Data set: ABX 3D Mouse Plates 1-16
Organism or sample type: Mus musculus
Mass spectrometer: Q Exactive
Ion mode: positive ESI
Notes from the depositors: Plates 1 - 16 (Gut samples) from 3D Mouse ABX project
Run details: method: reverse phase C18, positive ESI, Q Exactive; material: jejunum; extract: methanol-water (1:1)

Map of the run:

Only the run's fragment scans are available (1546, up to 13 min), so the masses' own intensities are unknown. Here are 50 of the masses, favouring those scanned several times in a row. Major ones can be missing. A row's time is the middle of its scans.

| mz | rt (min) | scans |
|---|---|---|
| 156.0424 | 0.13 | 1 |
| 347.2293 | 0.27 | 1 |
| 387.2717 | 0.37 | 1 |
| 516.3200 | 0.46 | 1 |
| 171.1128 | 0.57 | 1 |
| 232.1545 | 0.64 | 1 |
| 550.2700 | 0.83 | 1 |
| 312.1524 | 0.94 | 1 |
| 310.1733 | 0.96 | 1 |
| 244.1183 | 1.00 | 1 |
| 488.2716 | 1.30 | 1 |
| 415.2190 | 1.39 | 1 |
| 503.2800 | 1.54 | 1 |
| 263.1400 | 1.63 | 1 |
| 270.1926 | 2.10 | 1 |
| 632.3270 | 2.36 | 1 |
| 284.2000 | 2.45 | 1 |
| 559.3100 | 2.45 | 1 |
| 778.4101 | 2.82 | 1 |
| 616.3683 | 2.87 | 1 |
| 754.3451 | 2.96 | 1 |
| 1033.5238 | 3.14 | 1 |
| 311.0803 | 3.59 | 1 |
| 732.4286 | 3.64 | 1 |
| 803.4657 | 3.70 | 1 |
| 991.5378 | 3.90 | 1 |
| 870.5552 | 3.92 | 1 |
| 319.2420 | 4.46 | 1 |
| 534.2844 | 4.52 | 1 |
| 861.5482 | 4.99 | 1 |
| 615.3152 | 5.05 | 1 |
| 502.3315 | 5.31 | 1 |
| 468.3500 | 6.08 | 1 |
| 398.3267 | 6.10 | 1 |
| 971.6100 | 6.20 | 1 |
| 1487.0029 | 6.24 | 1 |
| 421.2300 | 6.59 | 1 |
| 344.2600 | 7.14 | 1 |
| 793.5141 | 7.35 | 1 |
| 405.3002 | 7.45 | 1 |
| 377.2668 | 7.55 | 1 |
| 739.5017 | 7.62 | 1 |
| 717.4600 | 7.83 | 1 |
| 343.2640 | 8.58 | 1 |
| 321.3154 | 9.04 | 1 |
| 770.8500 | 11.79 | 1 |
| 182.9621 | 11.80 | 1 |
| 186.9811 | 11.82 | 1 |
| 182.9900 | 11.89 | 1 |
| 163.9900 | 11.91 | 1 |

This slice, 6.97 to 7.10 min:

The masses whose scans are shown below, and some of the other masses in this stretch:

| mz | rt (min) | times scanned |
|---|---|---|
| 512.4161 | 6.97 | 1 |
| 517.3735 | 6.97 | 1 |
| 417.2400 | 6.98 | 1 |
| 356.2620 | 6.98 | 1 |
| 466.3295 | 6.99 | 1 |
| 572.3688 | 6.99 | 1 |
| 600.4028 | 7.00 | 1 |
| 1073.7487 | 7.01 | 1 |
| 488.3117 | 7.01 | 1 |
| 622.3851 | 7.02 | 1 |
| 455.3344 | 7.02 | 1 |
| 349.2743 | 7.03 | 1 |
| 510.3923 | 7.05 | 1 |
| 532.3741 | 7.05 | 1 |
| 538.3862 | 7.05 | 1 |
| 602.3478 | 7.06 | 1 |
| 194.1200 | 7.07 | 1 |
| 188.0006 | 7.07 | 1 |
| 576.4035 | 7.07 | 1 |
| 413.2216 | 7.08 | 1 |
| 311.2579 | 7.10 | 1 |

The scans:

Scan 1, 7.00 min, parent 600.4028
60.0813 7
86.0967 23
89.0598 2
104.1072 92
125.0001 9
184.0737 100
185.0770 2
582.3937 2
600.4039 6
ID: [M+H]+ of LPC 24:4, C32H58NO7P (rule-based lipid annotation).
Peaks:
- 600.4039 = C32H59NO7P+ precursor
- 184.0737 = C5H15NO4P+
- 125.0001 = C2H6O4P+
- 104.1072 = C5H14NO+
- 86.0967 = C5H12N+
- 60.0813 = C3H10N+

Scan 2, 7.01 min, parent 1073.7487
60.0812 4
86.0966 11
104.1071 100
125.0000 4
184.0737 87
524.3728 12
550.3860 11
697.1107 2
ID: Low-mass fragments fit 104.1071 C5H14NO+, 86.0966 C5H12N+. No formula scored well. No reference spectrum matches.

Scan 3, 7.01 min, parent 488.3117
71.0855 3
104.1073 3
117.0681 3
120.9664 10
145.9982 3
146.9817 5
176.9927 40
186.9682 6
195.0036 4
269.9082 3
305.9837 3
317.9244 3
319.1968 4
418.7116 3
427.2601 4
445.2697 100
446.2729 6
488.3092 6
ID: Probably LPE O-18:1, C23H48NO6P, as [M+Na]+.
Peaks:
- 488.3092 = C23H48NNaO6P+ precursor
- 445.2697 = C21H43NaO6P+ (C2H5N lost)
- 195.0036 = C3H9NaO6P+
- 176.9927 = C3H7NaO5P+
- 146.9817 = C2H5NaO4P+

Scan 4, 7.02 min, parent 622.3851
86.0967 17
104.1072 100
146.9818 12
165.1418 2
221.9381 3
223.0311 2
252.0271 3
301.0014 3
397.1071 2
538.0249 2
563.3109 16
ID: Elutes with scan 1, and the two masses fit one molecule, C32H58NO7P, as [M+H]+ there and [M+Na]+ here. Tentatively the lipid LPC 24:4 (C32H58NO7P, [M+Na]+).
Peaks:
- 563.3109 = C29H49NaO7P+ (C3H9N lost)
- 146.9818 = C2H5NaO4P+
- 104.1072 = C5H14NO+
- 86.0967 = C5H12N+

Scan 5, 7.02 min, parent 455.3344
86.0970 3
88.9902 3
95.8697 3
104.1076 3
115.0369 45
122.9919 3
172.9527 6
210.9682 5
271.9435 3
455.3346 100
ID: Ion formula probably C24H48NaO6+.
Peaks:
- 455.3346 = C24H48NaO6+ precursor
- 115.0369 = C3H8NaO3+

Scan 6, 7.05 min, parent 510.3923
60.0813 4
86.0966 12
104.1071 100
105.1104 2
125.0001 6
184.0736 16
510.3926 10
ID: LPC O-18:0, C26H56NO6P, [M+H]+ (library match). (ether lysophosphatidylcholine).
Peaks:
- 510.3926 = C26H57NO6P+ precursor
- 184.0736 = C5H15NO4P+
- 125.0001 = C2H6O4P+
- 104.1071 = C5H14NO+
- 86.0966 = C5H12N+
- 60.0813 = C3H10N+

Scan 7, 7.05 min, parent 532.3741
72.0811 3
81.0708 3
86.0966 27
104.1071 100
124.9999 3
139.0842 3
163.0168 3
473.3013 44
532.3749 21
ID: Elutes with scan 6, and the two masses fit one molecule, C26H56NO6P, as [M+H]+ there and [M+Na]+ here. Probably LPC O-18:0, C26H56NO6P, as [M+Na]+.
Peaks:
- 532.3749 = C26H56NNaO6P+ precursor
- 473.3013 = C23H47NaO6P+ (C3H9N lost)
- 104.1071 = C5H14NO+
- 86.0966 = C5H12N+

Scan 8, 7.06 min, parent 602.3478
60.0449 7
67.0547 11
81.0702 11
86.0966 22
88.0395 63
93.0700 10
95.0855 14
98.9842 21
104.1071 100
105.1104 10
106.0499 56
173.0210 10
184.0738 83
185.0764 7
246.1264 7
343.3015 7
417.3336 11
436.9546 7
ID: Tentatively the lipid LPS 24:4 (C30H52NO9P, [M+H]+). A better scan would help confirm this.
Peaks:
- 343.3015 = C24H39O+
- 246.1264 = C11H21NO3P+
- 184.0738 = C5H15NO4P+
- 173.0210 = C3H10O6P+
- 106.0499 = C3H8NO3+
- 104.1071 = C5H14NO+
- 98.9842 = H4O4P+
- 95.0855 = C7H11+
- 93.0700 = C7H9+
- 88.0395 = C3H6NO2+
- 86.0966 = C5H12N+
- 81.0702 = C6H9+
- 67.0547 = C5H7+
- 60.0449 = C2H6NO+

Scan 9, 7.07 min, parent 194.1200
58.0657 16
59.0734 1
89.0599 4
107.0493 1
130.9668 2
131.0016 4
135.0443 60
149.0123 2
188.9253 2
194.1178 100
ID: Likely formula C11H15NO2 ([M+H]+, ion C11H16NO2+).
Ranked candidates for C11H15NO2 [M+H]+:
- Butyl 4-aminobenzoate, CCCCOC(=O)c1ccc(N)cc1: 0.29
- pentyl pyridine-4-carboxylate, CCCCCOC(=O)c1ccncc1: 0.07
- other: 0.64
Peaks:
- 194.1178 = C11H16NO2+ precursor
- 135.0443 = C8H7O2+ (C3H9N lost)
- 58.0657 = C3H8N+

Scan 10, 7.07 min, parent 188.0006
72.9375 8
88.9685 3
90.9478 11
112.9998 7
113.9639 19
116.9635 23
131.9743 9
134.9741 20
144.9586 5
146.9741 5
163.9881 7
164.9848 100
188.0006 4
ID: Likely inorganic or metal-containing ion.

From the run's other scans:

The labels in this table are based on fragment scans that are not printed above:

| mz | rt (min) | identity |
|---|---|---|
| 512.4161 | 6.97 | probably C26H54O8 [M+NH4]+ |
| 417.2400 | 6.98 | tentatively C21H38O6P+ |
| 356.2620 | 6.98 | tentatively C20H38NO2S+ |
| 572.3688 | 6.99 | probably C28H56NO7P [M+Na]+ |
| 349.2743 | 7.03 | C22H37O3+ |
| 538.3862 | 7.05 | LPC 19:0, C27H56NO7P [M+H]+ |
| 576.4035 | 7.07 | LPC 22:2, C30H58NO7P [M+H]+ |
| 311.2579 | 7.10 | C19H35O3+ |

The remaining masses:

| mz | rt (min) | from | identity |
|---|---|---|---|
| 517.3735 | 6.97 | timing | probably [M+Na]+ of the molecule that gives 512.4161 (C26H54O8) |
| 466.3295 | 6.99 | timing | probably [M+H]+ of the molecule that gives 488.3117 (likely LPE O-18:1) |
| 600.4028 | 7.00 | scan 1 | LPC 24:4, C32H58NO7P [M+H]+ |
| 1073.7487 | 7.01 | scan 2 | not assigned |
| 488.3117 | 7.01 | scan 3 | likely LPE O-18:1, C23H48NO6P [M+Na]+ |
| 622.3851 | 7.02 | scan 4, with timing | probably [M+Na]+ of the molecule that gives 600.4028 (LPC 24:4) |
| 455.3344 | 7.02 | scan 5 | tentatively C24H48NaO6+ |
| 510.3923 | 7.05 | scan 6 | putatively LPC O-18:0, C26H56NO6P [M+H]+ |
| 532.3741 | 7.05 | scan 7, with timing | probably [M+Na]+ of the molecule that gives 510.3923 (putatively LPC O-18:0) |
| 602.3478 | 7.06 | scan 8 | tentatively LPS 24:4, C30H52NO9P [M+H]+ |
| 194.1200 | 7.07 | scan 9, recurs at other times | probably C11H15NO2 [M+H]+ (perhaps background, or a peak's tail) |
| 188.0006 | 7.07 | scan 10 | probably an inorganic or metal-containing ion |
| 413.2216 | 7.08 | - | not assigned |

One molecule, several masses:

- At 6.97 min, 2 masses probably come from one molecule, C26H54O8: 512.4161 [M+NH4]+ and 517.3735 [M+Na]+.
- At 7.00 min, 2 masses probably come from one molecule, LPC 24:4 (C32H58NO7P): 600.4028 [M+H]+ and 622.3851 [M+Na]+.
- At 7.01 min, 2 masses probably come from one molecule, likely LPE O-18:1 (C23H48NO6P): 488.3117 [M+Na]+ and 466.3295 [M+H]+.
- At 7.05 min, 2 masses probably come from one molecule, putatively LPC O-18:0 (C26H56NO6P): 510.3923 [M+H]+ and 532.3741 [M+Na]+.